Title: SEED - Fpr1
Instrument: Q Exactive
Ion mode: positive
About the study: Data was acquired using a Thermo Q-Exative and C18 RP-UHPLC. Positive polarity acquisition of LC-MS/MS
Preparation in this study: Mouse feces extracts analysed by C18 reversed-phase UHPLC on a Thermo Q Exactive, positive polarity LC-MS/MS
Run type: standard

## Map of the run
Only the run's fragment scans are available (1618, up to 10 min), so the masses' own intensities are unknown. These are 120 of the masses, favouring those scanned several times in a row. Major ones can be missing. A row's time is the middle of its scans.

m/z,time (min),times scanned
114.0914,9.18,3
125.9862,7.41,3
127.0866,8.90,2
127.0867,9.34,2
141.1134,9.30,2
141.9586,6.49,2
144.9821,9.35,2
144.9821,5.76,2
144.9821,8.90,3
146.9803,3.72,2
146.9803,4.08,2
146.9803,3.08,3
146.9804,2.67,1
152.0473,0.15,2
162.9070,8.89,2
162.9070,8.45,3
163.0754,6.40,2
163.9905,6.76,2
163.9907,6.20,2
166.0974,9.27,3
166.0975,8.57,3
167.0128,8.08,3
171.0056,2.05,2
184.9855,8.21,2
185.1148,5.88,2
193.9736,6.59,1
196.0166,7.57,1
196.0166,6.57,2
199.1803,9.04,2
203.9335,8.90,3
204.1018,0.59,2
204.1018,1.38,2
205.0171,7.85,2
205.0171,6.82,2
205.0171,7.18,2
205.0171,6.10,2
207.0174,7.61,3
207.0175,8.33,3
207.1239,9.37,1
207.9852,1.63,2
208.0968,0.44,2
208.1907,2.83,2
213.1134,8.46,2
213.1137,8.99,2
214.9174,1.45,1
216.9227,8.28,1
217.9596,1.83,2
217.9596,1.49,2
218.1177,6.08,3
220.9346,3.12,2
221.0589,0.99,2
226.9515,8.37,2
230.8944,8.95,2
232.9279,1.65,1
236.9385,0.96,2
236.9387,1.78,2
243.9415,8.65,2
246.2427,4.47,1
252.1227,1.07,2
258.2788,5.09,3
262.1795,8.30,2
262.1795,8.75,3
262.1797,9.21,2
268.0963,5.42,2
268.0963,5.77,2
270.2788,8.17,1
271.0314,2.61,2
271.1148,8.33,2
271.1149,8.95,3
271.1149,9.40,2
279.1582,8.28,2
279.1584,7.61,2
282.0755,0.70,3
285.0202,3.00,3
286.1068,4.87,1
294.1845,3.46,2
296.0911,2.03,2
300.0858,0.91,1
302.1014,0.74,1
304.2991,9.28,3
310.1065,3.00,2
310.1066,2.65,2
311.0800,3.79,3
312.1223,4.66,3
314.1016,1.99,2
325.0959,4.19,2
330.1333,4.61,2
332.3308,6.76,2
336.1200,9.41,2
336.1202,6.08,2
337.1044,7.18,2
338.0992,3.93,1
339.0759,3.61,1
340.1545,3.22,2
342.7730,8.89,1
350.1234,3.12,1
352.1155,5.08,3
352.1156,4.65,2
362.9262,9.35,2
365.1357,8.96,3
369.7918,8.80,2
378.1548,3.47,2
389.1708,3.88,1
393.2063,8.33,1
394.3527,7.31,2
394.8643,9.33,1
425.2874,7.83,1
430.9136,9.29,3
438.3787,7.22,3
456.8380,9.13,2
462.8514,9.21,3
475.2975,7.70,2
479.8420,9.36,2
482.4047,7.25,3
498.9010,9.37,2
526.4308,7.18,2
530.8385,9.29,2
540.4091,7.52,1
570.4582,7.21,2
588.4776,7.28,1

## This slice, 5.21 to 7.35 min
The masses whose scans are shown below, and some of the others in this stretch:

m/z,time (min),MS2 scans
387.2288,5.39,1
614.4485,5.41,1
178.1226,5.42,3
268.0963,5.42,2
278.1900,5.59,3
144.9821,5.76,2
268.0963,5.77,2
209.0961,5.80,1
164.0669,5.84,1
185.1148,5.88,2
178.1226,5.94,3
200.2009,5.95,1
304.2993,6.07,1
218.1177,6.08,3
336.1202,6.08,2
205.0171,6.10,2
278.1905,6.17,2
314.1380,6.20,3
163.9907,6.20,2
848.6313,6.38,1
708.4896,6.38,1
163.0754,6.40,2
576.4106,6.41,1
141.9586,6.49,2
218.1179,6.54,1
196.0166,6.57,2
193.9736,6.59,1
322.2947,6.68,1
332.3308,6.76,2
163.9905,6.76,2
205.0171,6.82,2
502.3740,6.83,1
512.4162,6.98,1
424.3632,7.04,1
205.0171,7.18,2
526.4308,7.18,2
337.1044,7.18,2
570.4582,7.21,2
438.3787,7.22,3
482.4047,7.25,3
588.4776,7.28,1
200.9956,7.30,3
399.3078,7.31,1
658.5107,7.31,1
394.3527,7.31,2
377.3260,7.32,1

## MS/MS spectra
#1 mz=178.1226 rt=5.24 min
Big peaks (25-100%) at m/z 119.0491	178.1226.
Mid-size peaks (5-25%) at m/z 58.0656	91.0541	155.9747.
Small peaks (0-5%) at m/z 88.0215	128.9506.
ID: Composition C11H16NO+; not identified further. Confidence 1.00.
Chance of each structure for C11H16NO [M]+: (3-formylphenyl)methyl-trimethylazanium, C[N+](C)(C)Cc1cccc(C=O)c1: 34% | (2-formylphenyl)methyl-trimethylazanium, C[N+](C)(C)Cc1ccccc1C=O: 27% | trimethyl(phenacyl)azanium, C[N+](C)(C)CC(=O)c1ccccc1: 16% | (4-formylphenyl)methyl-trimethylazanium, C[N+](C)(C)Cc1ccc(C=O)cc1: 4% | other: 19%
Peaks: 58.0656 = C3H8N+ | 91.0541 = C7H7+ | 119.0491 = C8H7O+ | 178.1226 = C11H16NO+ (precursor)

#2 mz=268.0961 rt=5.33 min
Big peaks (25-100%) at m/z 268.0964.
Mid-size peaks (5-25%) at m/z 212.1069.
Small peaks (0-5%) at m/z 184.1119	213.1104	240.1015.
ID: Composition C16H14NO3+; not identified further. Confidence 0.99. Likely class: Coumarins and derivatives.
Peaks: 184.1119 = C13H14N+ | 212.1069 = C14H14NO+ | 240.1015 = C15H14NO2+ | 268.0964 = C16H14NO3+ (precursor)

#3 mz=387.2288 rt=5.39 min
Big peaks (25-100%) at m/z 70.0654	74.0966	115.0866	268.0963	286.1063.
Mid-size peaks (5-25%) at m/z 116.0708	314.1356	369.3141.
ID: Ranked ion formulas (unconfirmed): C22H31N2O4+, score 0.22.

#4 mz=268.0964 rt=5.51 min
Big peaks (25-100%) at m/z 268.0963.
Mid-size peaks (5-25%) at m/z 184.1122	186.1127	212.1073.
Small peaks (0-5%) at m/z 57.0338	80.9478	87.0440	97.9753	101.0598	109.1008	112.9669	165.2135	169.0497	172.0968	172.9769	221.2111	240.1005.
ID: Composition C16H14NO3+; not identified further. Confidence 0.91. Likely class: Coumarins and derivatives. A better scan would help confirm this.
Peaks: 57.0338 = C3H5O+ | 87.0440 = C4H7O2+ | 184.1122 = C13H14N+ | 212.1073 = C14H14NO+ | 240.1005 = C15H14NO2+ | 268.0963 = C16H14NO3+ (precursor)

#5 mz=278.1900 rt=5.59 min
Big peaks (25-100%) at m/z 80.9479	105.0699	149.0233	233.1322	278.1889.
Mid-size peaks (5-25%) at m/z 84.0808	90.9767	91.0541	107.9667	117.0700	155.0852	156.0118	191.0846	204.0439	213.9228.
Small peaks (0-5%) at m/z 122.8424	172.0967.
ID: Composition C20H24N+; not identified further.

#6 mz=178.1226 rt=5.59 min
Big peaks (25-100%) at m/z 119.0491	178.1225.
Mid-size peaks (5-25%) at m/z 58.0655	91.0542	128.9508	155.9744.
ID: Composition C11H16NO+; not identified further. Confidence 1.00.
Chance of each structure for C11H16NO [M]+: (3-formylphenyl)methyl-trimethylazanium, C[N+](C)(C)Cc1cccc(C=O)c1: 34% | (2-formylphenyl)methyl-trimethylazanium, C[N+](C)(C)Cc1ccccc1C=O: 27% | trimethyl(phenacyl)azanium, C[N+](C)(C)CC(=O)c1ccccc1: 16% | (4-formylphenyl)methyl-trimethylazanium, C[N+](C)(C)Cc1ccc(C=O)cc1: 4% | other: 19%
Peaks: 58.0655 = C3H8N+ | 91.0542 = C7H7+ | 119.0491 = C8H7O+ | 178.1225 = C11H16NO+ (precursor)

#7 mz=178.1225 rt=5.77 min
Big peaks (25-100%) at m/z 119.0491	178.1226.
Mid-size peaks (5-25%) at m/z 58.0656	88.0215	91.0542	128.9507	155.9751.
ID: Composition C11H16NO+; not identified further. Confidence 1.00.
Chance of each structure for C11H16NO [M]+: (3-formylphenyl)methyl-trimethylazanium, C[N+](C)(C)Cc1cccc(C=O)c1: 34% | (2-formylphenyl)methyl-trimethylazanium, C[N+](C)(C)Cc1ccccc1C=O: 27% | trimethyl(phenacyl)azanium, C[N+](C)(C)CC(=O)c1ccccc1: 16% | (4-formylphenyl)methyl-trimethylazanium, C[N+](C)(C)Cc1ccc(C=O)cc1: 4% | other: 19%
Peaks: 58.0656 = C3H8N+ | 91.0542 = C7H7+ | 119.0491 = C8H7O+ | 178.1226 = C11H16NO+ (precursor)

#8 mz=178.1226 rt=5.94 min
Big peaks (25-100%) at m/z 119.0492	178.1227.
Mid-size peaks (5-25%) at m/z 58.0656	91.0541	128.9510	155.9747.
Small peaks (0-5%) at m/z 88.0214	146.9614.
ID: Composition C11H16NO+; not identified further. Confidence 1.00.
Chance of each structure for C11H16NO [M]+: (3-formylphenyl)methyl-trimethylazanium, C[N+](C)(C)Cc1cccc(C=O)c1: 34% | (2-formylphenyl)methyl-trimethylazanium, C[N+](C)(C)Cc1ccccc1C=O: 27% | trimethyl(phenacyl)azanium, C[N+](C)(C)CC(=O)c1ccccc1: 16% | (4-formylphenyl)methyl-trimethylazanium, C[N+](C)(C)Cc1ccc(C=O)cc1: 4% | other: 19%
Peaks: 58.0656 = C3H8N+ | 91.0541 = C7H7+ | 119.0492 = C8H7O+ | 178.1227 = C11H16NO+ (precursor)

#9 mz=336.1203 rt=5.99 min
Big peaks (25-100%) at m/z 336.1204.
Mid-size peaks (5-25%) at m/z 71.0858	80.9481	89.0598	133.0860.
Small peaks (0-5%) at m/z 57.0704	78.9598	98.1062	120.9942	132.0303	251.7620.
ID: [M+Na]+ of C18H19NO4, probably Coumarin 314, CCOC(=O)c1cc2cc3c4c(c2oc1=O)CCCN4CCC3. Confidence 0.89. Likely class: Coumarins and derivatives. Another ion of the same compound would help confirm this.
Peaks: 57.0704 = C4H9+ | 71.0858 = C5H11+ | 336.1204 = C18H19NNaO4+ (precursor)

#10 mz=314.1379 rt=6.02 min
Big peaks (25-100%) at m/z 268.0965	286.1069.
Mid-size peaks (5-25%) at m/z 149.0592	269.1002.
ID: Coumarin 314, CCOC(=O)c1cc2cc3c4c(c2oc1=O)CCCN4CCC3; C18H19NO4, [M+H]+. No standard was run. Confidence 0.95. Likely class: Coumarins and derivatives.
Chance of each structure for C18H19NO4 [M+H]+: Coumarin 314, CCOC(=O)c1cc2cc3c4c(c2oc1=O)CCCN4CCC3: 95% | other: 5%
Peaks: 149.0592 = C9H9O2+ | 268.0965 = C16H14NO3+ | 286.1069 = C16H16NO4+

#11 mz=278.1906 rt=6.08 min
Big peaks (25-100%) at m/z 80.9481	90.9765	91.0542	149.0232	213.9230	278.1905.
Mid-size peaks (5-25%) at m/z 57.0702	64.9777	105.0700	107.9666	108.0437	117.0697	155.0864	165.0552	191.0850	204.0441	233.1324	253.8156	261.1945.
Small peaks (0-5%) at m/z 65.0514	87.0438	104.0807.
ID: Composition C20H24N+; not identified further. Some main peaks are unassigned, so the spectrum may be mixed.

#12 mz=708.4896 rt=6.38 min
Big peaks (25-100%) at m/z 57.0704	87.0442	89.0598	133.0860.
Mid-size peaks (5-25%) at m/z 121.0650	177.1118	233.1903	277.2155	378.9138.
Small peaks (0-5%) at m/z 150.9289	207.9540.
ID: [M+NH4]+ of C36H66O12, probably Octoxynol-11, CC(C)(C)CC(C)(C)c1ccc(OCCOCCOCCOCCOCCOCCOCCOCCOCCOCCOCCO)cc1. Confidence 0.75. Likely class: Benzene and substituted derivatives.
Chance of each structure for C36H66O12 [M+NH4]+: Octoxynol-11, CC(C)(C)CC(C)(C)c1ccc(OCCOCCOCCOCCOCCOCCOCCOCCOCCOCCOCCO)cc1: 75% | CCCCCCCCc1ccc(OCCOCCOCCOCCOCCOCCOCCOCCOCCOCCOCCO)cc1: 3% | other: 22%
Peaks: 57.0704 = C4H9+ from *C(C)(C)C | 87.0442 = C4H7O2+ | 89.0598 = C4H9O2+ from *CCOCCO | 121.0650 = C8H9O+ | 133.0860 = C6H13O3+ from *CCOCCOCCO | 177.1118 = C8H17O4+ from *CCOCCOCCOCCO | 233.1903 = C16H25O+ from *CCOc1ccc(C(C)(C)CC(C)(C)C)cc1 | 277.2155 = C18H29O2+ from *CCOCCOc1ccc(C(C)(C)CC(C)(C)C)cc1

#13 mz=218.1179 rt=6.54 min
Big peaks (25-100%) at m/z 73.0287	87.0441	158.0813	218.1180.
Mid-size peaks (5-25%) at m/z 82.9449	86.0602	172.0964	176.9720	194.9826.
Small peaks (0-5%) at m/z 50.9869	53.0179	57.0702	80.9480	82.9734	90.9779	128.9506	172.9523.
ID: Not annotated.

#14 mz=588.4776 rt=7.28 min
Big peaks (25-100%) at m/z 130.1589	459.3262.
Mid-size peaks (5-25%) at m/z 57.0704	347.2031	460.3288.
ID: Unassigned.

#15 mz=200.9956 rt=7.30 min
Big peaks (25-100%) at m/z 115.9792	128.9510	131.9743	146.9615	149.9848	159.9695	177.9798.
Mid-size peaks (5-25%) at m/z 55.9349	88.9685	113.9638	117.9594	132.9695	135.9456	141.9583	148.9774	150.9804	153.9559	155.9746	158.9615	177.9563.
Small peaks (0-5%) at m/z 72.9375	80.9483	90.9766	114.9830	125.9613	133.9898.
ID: Reads as inorganic or metal-containing ion. Confidence 0.80.

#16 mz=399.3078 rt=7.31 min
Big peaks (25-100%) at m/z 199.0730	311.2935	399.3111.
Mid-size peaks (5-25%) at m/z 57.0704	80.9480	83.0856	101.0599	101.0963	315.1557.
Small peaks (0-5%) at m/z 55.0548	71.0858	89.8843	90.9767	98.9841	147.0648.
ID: [M+Na]+ of C21H44O5; a weak lead is 2-[2-[2-(2-tridecoxyethoxy)ethoxy]ethoxy]ethanol, CCCCCCCCCCCCCOCCOCCOCCOCCO or something close to it. Confidence 0.53. Likely class: Organooxygen compounds. Another ion of the same compound would help confirm this.
Peaks: 55.0548 = C4H7+ | 57.0704 = C4H9+ | 71.0858 = C5H11+ | 83.0856 = C6H11+ | 101.0599 = C5H9O2+ | 101.0963 = C6H13O+ | 147.0648 = C6H11O4+ | 311.2935 = C20H39O2+ | 399.3111 = C21H44NaO5+ (precursor)

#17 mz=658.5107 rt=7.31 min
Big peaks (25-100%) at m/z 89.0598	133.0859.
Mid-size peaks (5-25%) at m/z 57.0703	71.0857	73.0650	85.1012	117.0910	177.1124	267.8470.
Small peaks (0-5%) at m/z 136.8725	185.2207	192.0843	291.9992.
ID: [M+NH4]+ of C33H68O11; a weak lead is C13-Alcohol-10-ethoxylate, CCCCCCCCCCCCCOCCOCCOCCOCCOCCOCCOCCOCCOCCOCCO or something close to it. Confidence 0.52. Likely class: Organooxygen compounds.
Chance of each structure for C33H68O11 [M+NH4]+: C13-Alcohol-10-ethoxylate, CCCCCCCCCCCCCOCCOCCOCCOCCOCCOCCOCCOCCOCCOCCO: 38% | CC(C)CCCCCCCCCCOCCOCCOCCOCCOCCOCCOCCOCCOCCOCCO: 4% | other: 58%
Peaks: 57.0703 = C4H9+ | 71.0857 = C5H11+ | 73.0650 = C4H9O+ | 85.1012 = C6H13+ | 89.0598 = C4H9O2+ | 117.0910 = C6H13O2+ | 133.0859 = C6H13O3+ | 177.1124 = C8H17O4+

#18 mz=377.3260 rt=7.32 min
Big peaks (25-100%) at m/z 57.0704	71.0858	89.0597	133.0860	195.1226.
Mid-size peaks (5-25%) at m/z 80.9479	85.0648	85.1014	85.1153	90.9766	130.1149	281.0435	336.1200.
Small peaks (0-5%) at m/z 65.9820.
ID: Appears at about the same time as scan 16, and the two masses fit one molecule, C21H44O5, as [M+Na]+ there and [M+H]+ here. [M+H]+ of C21H44O5; a weak lead is 2-[2-[2-(2-tridecoxyethoxy)ethoxy]ethoxy]ethanol, CCCCCCCCCCCCCOCCOCCOCCOCCO or something close to it. Confidence 0.56. Likely class: Organooxygen compounds.
Peaks: 57.0704 = C4H9+ | 71.0858 = C5H11+ | 85.0648 = C5H9O+ | 85.1014 = C6H13+ | 195.1226 = C8H19O5+

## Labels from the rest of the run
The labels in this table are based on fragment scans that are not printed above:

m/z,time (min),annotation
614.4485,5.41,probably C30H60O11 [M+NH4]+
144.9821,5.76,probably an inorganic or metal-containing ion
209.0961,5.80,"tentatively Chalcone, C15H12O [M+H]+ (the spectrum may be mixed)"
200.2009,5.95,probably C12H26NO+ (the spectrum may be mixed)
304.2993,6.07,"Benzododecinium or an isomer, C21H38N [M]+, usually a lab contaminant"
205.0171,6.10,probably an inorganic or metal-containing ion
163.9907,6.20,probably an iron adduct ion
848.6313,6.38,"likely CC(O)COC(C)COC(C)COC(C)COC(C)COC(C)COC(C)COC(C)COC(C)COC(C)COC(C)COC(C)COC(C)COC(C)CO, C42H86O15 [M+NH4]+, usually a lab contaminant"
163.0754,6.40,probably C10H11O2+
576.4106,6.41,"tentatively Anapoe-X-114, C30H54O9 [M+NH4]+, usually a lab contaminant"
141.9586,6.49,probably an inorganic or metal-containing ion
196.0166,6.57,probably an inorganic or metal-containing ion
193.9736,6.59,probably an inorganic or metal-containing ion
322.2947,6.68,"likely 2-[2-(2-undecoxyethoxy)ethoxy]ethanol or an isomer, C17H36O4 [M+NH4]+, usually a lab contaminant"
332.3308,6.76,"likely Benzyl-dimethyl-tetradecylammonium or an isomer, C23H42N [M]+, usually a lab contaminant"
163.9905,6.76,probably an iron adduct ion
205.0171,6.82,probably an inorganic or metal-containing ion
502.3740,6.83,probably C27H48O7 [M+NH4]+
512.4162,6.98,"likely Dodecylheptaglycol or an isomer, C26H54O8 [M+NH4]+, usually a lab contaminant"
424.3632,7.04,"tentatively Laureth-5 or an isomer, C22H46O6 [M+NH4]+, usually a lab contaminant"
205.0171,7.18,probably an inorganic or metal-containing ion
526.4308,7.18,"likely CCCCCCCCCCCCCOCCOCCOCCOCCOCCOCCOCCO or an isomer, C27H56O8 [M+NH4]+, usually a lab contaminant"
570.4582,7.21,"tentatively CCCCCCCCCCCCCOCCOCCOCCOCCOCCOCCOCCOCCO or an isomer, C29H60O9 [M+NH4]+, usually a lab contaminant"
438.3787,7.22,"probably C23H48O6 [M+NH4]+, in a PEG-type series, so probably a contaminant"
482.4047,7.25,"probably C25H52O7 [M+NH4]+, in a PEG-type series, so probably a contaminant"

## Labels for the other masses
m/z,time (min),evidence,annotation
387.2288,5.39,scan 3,no label
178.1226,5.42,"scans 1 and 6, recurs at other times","C11H16NO+ (perhaps background, or a peak's tail)"
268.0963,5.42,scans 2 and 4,C16H14NO3+
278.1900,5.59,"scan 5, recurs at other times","probably C20H24N+ (perhaps background, or a peak's tail)"
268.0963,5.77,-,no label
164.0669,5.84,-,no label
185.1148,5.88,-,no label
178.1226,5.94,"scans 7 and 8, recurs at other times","C11H16NO+ (perhaps background, or a peak's tail)"
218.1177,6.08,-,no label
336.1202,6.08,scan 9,"likely Coumarin 314, C18H19NO4 [M+Na]+, usually a lab contaminant"
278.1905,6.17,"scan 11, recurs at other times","probably C20H24N+ (the spectrum may be mixed) (perhaps background, or a peak's tail)"
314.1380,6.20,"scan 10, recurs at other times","Coumarin 314, C18H19NO4 [M+H]+, usually a lab contaminant (perhaps background, or a peak's tail)"
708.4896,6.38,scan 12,"likely Octoxynol-11, C36H66O12 [M+NH4]+, usually a lab contaminant"
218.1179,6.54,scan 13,no label
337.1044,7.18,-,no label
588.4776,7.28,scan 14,no label
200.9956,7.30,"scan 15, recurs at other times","probably an inorganic or metal-containing ion (perhaps background, or a peak's tail)"
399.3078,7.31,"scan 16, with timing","probably [M+Na]+ of the molecule that gives 377.3260 (C21H44O5), usually a lab contaminant"
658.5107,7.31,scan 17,"tentatively C13-Alcohol-10-ethoxylate or an isomer, C33H68O11 [M+NH4]+, usually a lab contaminant"
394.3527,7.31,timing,"probably [M+NH4]+ of the molecule that gives 377.3260 (C21H44O5), usually a lab contaminant"
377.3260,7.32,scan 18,"tentatively 2-[2-[2-(2-tridecoxyethoxy)ethoxy]ethoxy]ethanol or an isomer, C21H44O5 [M+H]+, usually a lab contaminant"

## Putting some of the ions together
- At 7.32 min, 3 masses probably come from one molecule, tentatively 2-[2-[2-(2-tridecoxyethoxy)ethoxy]ethoxy]ethanol or an isomer (C21H44O5), usually a lab contaminant: 377.3260 [M+H]+, 399.3078 [M+Na]+ and 394.3527 [M+NH4]+.